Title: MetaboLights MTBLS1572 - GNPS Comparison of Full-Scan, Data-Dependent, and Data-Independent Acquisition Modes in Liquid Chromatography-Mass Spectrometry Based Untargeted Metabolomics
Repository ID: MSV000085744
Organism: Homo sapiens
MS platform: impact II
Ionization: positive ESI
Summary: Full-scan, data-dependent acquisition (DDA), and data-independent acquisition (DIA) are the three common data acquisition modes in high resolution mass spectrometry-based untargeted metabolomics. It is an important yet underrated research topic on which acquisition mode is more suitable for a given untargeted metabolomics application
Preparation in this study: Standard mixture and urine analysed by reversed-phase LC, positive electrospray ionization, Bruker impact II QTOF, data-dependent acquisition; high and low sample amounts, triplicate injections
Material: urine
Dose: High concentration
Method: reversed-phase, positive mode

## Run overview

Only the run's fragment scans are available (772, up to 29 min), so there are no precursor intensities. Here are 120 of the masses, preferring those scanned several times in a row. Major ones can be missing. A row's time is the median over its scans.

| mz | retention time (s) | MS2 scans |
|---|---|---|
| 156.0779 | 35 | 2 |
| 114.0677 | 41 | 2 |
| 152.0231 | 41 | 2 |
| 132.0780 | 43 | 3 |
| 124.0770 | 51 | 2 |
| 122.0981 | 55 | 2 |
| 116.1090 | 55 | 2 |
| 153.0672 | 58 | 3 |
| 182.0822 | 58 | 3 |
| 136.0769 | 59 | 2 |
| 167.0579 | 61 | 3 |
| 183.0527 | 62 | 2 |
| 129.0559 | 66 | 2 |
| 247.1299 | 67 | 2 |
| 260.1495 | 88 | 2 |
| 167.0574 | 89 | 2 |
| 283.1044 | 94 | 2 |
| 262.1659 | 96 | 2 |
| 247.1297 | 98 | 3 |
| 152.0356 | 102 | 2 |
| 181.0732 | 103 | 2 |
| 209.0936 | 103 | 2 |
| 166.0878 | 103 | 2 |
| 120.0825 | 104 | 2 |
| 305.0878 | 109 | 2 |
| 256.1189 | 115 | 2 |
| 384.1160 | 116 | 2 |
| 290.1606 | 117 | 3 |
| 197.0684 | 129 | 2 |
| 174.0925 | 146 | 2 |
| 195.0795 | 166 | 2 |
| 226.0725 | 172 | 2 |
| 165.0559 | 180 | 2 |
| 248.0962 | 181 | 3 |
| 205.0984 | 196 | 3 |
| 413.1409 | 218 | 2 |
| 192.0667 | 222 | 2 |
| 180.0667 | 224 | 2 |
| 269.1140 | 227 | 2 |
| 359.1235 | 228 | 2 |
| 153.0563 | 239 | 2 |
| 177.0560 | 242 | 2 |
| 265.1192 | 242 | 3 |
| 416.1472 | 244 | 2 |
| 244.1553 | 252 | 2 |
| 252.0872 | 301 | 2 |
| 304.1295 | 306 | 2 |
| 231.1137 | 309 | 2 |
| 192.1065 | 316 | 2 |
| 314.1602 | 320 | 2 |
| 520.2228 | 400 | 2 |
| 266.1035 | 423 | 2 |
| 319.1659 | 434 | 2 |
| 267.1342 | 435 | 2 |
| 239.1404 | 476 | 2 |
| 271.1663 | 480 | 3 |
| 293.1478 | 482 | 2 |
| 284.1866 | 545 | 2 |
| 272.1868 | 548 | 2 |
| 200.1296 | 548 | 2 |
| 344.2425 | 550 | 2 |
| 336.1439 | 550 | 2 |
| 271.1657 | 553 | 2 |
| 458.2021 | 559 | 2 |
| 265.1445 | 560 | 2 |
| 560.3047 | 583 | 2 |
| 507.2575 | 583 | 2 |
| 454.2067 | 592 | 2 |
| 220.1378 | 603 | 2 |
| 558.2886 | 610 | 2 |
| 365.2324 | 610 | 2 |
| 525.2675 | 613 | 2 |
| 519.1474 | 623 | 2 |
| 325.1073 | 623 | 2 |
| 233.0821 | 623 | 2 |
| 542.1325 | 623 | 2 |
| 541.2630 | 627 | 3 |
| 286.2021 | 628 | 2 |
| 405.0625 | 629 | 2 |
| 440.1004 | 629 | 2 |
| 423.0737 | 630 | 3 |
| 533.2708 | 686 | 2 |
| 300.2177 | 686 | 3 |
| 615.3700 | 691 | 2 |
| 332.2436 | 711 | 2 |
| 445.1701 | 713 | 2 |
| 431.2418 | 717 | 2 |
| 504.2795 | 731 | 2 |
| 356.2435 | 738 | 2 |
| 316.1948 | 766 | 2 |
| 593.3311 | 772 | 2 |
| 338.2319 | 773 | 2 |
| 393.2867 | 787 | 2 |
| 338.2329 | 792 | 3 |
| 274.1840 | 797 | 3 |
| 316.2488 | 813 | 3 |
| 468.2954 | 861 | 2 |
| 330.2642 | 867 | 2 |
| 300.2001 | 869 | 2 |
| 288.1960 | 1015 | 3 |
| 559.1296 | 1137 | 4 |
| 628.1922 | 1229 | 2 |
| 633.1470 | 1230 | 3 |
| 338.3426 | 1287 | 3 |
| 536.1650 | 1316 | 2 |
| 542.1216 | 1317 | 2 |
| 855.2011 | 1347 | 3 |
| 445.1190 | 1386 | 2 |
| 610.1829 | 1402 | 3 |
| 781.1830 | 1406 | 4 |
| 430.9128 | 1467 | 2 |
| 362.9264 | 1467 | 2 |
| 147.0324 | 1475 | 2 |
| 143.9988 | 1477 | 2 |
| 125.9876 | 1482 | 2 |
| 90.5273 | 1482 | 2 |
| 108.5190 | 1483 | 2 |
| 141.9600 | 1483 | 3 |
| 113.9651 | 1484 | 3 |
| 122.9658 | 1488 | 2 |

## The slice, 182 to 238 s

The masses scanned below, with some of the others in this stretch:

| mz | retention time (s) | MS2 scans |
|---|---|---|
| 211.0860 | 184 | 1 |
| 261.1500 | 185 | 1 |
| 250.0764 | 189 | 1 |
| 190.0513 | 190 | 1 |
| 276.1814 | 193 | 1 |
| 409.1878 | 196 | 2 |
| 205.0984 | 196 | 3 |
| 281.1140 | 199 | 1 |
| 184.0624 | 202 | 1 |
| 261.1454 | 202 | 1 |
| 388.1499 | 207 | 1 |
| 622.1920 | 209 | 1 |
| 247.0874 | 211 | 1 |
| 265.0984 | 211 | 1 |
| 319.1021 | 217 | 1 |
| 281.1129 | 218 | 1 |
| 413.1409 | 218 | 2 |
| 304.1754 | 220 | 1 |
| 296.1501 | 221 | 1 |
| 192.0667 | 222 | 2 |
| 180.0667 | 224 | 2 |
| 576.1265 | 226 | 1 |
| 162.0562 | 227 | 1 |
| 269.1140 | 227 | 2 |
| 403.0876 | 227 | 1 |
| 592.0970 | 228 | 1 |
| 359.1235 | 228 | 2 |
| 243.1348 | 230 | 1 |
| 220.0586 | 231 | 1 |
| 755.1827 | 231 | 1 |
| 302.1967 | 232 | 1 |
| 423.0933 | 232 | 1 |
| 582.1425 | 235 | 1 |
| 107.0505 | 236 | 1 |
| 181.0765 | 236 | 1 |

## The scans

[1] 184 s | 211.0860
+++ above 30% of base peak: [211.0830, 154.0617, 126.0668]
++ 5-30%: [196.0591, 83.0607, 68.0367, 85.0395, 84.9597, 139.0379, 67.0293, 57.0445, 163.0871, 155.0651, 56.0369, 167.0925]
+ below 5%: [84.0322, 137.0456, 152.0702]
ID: [M+H]+ of C8H10N4O3, probably 1,3,7-trimethyluric acid, Cn1c(=O)c2c(nc(O)n2C)n(C)c1=O. Class: Imidazopyrimidines.
Candidates for C8H10N4O3 [M+H]+, with the chance of each: 1,3,7-trimethyluric acid, Cn1c(=O)c2c(nc(O)n2C)n(C)c1=O, p=0.84 | other, p=0.16
Assigned peaks: 211.0830: C8H11N4O3+ precursor | 167.0925: C7H11N4O+ (CO2 lost) | 154.0617: C6H8N3O2+ (C2H3NO lost) | 137.0456: C5H5N4O+ (C3H6O2 lost) | 126.0668: C5H8N3O+ (C3H3NO2 lost) | 85.0395: C3H5N2O+ | 83.0607: C4H7N2+ | 67.0293: C3H3N2+ | 57.0445: C2H5N2+

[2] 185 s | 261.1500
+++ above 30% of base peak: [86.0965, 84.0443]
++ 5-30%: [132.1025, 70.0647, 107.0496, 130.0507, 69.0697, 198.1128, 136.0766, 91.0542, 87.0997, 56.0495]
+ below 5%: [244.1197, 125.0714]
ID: Small ions: 86.0965 C5H12N+, 70.0647 C4H8N+, 69.0697 C5H9+, 56.0495 C3H6N+. Often a marker: 86.0965 (leucine or isoleucine immonium), 70.0647 (proline immonium); isomers are possible.

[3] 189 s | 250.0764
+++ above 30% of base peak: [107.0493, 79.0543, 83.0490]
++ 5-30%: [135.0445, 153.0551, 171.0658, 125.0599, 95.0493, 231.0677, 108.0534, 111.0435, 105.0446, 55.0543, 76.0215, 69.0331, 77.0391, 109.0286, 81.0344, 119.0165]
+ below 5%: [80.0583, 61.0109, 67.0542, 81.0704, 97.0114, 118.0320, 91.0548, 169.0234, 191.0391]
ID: Small ions: 55.0543 C4H7+. Candidate ion formulas, none certain: C9H16NO5S+ 0.17.

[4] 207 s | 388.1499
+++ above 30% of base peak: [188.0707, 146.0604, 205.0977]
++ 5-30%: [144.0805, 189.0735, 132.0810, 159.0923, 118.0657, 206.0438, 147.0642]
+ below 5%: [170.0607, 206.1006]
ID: Candidate ion formulas, none certain: C19H22N3O6+ 0.12.

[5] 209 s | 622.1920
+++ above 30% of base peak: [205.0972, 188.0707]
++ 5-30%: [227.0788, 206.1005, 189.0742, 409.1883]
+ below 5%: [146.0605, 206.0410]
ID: Candidate ion formulas, none certain: C25H37NO15P+ 0.14.

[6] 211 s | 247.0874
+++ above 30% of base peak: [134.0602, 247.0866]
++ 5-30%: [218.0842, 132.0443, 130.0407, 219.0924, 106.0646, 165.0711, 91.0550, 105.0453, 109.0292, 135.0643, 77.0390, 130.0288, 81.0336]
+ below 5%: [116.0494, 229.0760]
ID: The ion is C16H11N2O+. This ion alone may not settle the call.

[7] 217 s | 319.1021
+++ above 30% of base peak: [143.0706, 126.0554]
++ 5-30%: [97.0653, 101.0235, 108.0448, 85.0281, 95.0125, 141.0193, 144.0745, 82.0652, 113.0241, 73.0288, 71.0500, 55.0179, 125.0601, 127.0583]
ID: Ion C13H19O9+, likely [M+H]+ of C13H18O9; structure open.
Candidates for C13H18O9 [M+H]+, with the chance of each: CCC1OC(C)=C(OC2OC(C(=O)O)C(O)C(O)C2O)C1=O (in silico), p=0.11 | CC1=C(OC2OC(C(=O)O)C(O)C(O)C2O)C(=O)CC(C)O1 (in silico), p=0.04 | other, p=0.85
Assigned peaks: 143.0706: C7H11O3+ | 141.0193: C6H5O4+ | 125.0601: C7H9O2+ | 113.0241: C5H5O3+ | 101.0235: C4H5O3+ | 97.0653: C6H9O+ | 95.0125: C5H3O2+ | 85.0281: C4H5O2+ | 73.0288: C3H5O2+ | 71.0500: C4H7O+ | 55.0179: C3H3O+

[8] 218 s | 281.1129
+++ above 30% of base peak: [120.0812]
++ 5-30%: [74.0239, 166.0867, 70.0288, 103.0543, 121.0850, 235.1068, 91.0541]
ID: [M+H]+ of C13H16N2O5; best candidate, uncertain: beta-aspartyl-phenylalanine, NC(CC(=O)NC(Cc1ccccc1)C(=O)O)C(=O)O.
Candidates for C13H16N2O5 [M+H]+, with the chance of each: beta-aspartyl-phenylalanine, NC(CC(=O)NC(Cc1ccccc1)C(=O)O)C(=O)O, p=0.53 | Asp-Phe, NC(CC(=O)O)C(=O)NC(Cc1ccccc1)C(=O)O, p=0.06 | other, p=0.41
Assigned peaks: 235.1068: C12H15N2O3+ (CH2O2 lost) | 166.0867: C9H12NO2+ | 120.0812: C8H10N+ | 103.0543: C8H7+ | 91.0541: C7H7+ | 74.0239: C2H4NO2+ | 70.0288: C3H4NO+

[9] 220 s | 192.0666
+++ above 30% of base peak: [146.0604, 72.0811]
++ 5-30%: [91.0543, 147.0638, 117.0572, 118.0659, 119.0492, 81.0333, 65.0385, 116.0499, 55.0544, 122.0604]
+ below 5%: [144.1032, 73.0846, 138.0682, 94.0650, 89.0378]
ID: [M+H]+ of C10H9NO3; best candidate, uncertain: 5-hydroxyindole-3-acetic acid, O=C(O)Cc1c[nH]c2ccc(O)cc12. Class: Indoles and derivatives.
Candidates for C10H9NO3 [M+H]+, with the chance of each: 5-hydroxyindole-3-acetic acid, O=C(O)Cc1c[nH]c2ccc(O)cc12, p=0.60 | other, p=0.40
Assigned peaks: 146.0604: C9H8NO+ (CH2O2 lost) | 122.0604: C7H8NO+ (C3H2O2 lost) | 119.0492: C8H7O+ (C2H3NO2 lost) | 118.0659: C8H8N+ (C2H2O3 lost) | 116.0499: C8H6N+ (C2H4O3 lost) | 94.0650: C6H8N+ (C4H2O3 lost) | 91.0543: C7H7+ | 81.0333: C5H5O+ | 65.0385: C5H5+ | 55.0544: C4H7+

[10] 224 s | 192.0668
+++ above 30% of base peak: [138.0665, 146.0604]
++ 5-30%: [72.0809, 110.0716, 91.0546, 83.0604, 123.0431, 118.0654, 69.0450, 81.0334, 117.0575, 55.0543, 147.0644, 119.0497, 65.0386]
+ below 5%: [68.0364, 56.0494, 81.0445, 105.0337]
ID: [M+H]+ of C10H9NO3; best candidate, uncertain: (2-oxo-2,3-dihydro-1H-indol-3-yl)acetic acid, O=C(O)CC1C(O)=Nc2ccccc21. Class: Indoles and derivatives.
Candidates for C10H9NO3 [M+H]+, with the chance of each: (2-oxo-2,3-dihydro-1H-indol-3-yl)acetic acid, O=C(O)CC1C(O)=Nc2ccccc21, p=0.69 | 3-hydroxy-3,4-dihydro-1H-1-benzazepine-2,5-dione, O=C1CC(O)C(=O)Nc2ccccc21, p=0.05 | other, p=0.26
Assigned peaks: 146.0604: C9H8NO+ (CH2O2 lost) | 123.0431: C7H7O2+ (C3H3NO lost) | 119.0497: C8H7O+ (C2H3NO2 lost) | 118.0654: C8H8N+ (C2H2O3 lost) | 91.0546: C7H7+ | 81.0334: C5H5O+ | 65.0386: C5H5+ | 56.0494: C3H6N+ | 55.0543: C4H7+

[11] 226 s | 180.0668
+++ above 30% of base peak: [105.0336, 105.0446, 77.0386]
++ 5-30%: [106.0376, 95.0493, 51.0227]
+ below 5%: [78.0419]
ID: [M+H]+ of Hippuric acid (C9H9NO3); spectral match. O=C(O)CNC(=O)c1ccccc1. Class: Benzenoids / Benzene and substituted derivatives.
Assigned peaks: 105.0336: C7H5O+ benzoyl | 95.0493: C6H7O+ (C3H3NO2 lost) | 77.0386: C6H5+ phenyl | 51.0227: C4H3+

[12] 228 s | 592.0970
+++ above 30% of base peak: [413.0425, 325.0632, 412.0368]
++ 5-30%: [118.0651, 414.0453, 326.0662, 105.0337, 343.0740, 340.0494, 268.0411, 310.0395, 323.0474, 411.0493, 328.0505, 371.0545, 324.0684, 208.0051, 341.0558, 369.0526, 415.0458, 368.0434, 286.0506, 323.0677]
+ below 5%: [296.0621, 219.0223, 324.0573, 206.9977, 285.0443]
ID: Candidate ion formulas, none certain: C25H22NO16+ 0.35.

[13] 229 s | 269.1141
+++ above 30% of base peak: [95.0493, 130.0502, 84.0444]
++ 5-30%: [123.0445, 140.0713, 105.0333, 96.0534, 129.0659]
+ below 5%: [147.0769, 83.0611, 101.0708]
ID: Ion C12H17N2O5+, likely [M+H]+ of C12H16N2O5; structure open. Class: Carboxylic acids and derivatives.
Assigned peaks: 147.0769: C5H11N2O3+ | 140.0713: C7H10NO2+ | 130.0502: C5H8NO3+ | 129.0659: C5H9N2O2+ | 123.0445: C7H7O2+ | 105.0333: C7H5O+ | 95.0493: C6H7O+ | 84.0444: C4H6NO+

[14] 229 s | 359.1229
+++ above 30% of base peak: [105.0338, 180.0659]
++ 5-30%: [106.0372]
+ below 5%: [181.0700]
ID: Elutes with scan 11, and the two masses fit one molecule, C9H9NO3, as [M+H]+ there and [2M+H]+ here. That would make the ion C18H19N2O6+.
Assigned peaks: 180.0659: C9H10NO3+ | 105.0338: C7H5O+

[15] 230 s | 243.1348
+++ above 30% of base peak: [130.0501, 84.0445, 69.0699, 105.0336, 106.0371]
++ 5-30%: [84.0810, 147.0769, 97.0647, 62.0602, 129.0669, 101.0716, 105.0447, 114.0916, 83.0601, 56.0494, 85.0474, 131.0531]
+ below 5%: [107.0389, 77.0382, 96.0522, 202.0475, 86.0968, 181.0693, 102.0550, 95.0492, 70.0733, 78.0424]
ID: Ion C11H19N2O4+, likely [M+H]+ of C11H18N2O4; structure open. Class: Carboxylic acids and derivatives.
Candidates for C11H18N2O4 [M+H]+, with the chance of each: 5-amino-2-(cyclopentanecarbonylamino)-5-oxopentanoic acid, NC(=O)CCC(NC(=O)C1CCCC1)C(=O)O (in silico), p=0.10 | other, p=0.90
Assigned peaks: 147.0769: C5H11N2O3+ (C6H8O lost) | 130.0501: C5H8NO3+ | 129.0669: C5H9N2O2+ | 114.0916: C6H12NO+ | 105.0447: C6H5N2+ | 105.0336: C7H5O+ | 101.0716: C4H9N2O+ | 97.0647: C6H9O+ | 86.0968: C5H12N+ | 84.0810: C5H10N+ | 84.0445: C4H6NO+ | 83.0601: C4H7N2+ | 77.0382: C6H5+ | 69.0699: C5H9+ | 62.0602: C2H8NO+ | 56.0494: C3H6N+

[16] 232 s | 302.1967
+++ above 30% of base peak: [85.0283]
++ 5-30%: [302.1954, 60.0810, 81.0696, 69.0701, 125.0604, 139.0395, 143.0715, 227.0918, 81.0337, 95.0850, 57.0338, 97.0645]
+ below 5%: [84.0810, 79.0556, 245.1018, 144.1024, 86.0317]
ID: [M+H]+ of CAR 8:1;O, C15H27NO5 (rule-based lipid annotation). Only the carbons, unsaturation and extra oxygens of the chain are known.
Assigned peaks: 302.1954: C15H28NO5+ precursor | 143.0715: C7H11O3+ | 139.0395: C7H7O3+ | 125.0604: C7H9O2+ | 97.0645: C6H9O+ | 95.0850: C7H11+ | 85.0283: C4H5O2+ | 84.0810: C5H10N+ | 81.0696: C6H9+ | 81.0337: C5H5O+ | 79.0556: C6H7+ | 69.0701: C5H9+ | 60.0810: C3H10N+ | 57.0338: C3H5O+

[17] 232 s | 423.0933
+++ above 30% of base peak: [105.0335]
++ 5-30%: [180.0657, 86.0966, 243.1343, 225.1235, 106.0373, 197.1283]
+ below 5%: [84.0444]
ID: Small ions: 86.0966 C5H12N+. Candidate ion formulas, none certain: C13H20N4O10P+ 0.11.

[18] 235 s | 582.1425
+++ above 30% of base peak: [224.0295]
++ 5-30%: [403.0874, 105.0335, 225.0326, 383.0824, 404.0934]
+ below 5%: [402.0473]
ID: Candidate ion formulas, none certain: C32H24NO10+ 0.14.

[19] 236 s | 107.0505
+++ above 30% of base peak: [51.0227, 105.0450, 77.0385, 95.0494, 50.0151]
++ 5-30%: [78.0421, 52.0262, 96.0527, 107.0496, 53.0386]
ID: The ion is C7H7O+.
Assigned peaks: 77.0385: C6H5+ (CH2O lost) | 53.0386: C4H5+ (C3H2O lost) | 51.0227: C4H3+ (C3H4O lost)

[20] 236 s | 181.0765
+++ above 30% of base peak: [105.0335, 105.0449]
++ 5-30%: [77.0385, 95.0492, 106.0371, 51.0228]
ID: Best ion formula, uncertain: C12H9N2+. This spectrum alone may not be enough to confirm it. Some main peaks are unassigned, so the spectrum may be mixed.

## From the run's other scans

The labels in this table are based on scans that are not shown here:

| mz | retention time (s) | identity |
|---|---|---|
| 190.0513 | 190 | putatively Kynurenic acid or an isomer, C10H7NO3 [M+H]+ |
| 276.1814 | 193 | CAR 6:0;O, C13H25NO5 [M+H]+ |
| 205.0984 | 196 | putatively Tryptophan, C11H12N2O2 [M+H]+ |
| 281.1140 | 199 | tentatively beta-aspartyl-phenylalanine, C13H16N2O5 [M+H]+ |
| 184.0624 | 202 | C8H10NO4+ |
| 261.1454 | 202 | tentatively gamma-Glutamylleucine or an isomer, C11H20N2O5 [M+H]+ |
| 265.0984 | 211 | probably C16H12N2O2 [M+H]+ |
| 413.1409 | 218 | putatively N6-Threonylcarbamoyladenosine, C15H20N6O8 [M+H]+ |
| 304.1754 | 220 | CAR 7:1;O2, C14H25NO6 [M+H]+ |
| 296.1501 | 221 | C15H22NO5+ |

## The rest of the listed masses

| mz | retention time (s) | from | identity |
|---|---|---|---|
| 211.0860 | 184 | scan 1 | likely 1,3,7-trimethyluric acid, C8H10N4O3 [M+H]+ |
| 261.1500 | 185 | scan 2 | not assigned |
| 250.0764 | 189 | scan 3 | not assigned |
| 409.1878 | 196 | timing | probably [2M+H]+ of the molecule that gives 205.0984 (putatively Tryptophan) |
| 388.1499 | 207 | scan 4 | not assigned |
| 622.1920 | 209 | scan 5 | not assigned |
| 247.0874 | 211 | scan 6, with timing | probably [M+H-H2O]+ of the molecule that gives 265.0984 (C16H12N2O2) |
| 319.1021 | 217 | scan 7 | probably C13H18O9 [M+H]+ |
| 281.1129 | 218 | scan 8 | tentatively beta-aspartyl-phenylalanine, C13H16N2O5 [M+H]+ |
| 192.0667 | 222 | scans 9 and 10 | tentatively 5-hydroxyindole-3-acetic acid, C10H9NO3 [M+H]+ |
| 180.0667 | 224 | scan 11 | putatively Hippuric acid, C9H9NO3 [M+H]+ |
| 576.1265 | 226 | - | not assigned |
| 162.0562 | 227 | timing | probably [M+H-H2O]+ of the molecule that gives 180.0667 (putatively Hippuric acid) |
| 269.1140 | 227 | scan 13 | probably C12H16N2O5 [M+H]+ |
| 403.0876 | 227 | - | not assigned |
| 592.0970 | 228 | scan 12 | not assigned |
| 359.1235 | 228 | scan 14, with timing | probably [2M+H]+ of the molecule that gives 180.0667 (putatively Hippuric acid) |
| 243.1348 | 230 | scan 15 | probably C11H18N2O4 [M+H]+ |
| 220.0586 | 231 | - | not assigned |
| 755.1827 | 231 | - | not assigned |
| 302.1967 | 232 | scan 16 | CAR 8:1;O, C15H27NO5 [M+H]+ |
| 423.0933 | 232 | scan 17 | not assigned |
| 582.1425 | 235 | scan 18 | not assigned |
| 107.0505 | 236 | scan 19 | C7H7O+ |
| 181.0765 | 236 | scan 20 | tentatively C12H9N2+ (the spectrum may be mixed) |

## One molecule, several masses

- At 196 s, 2 masses probably come from one molecule, putatively Tryptophan (C11H12N2O2): 205.0984 [M+H]+ and 409.1878 [2M+H]+.
- At 211 s, 2 masses probably come from one molecule, C16H12N2O2: 265.0984 [M+H]+ and 247.0874 [M+H-H2O]+.
- At 224 s, 3 masses probably come from one molecule, putatively Hippuric acid (C9H9NO3): 180.0667 [M+H]+, 162.0562 [M+H-H2O]+ and 359.1235 [2M+H]+.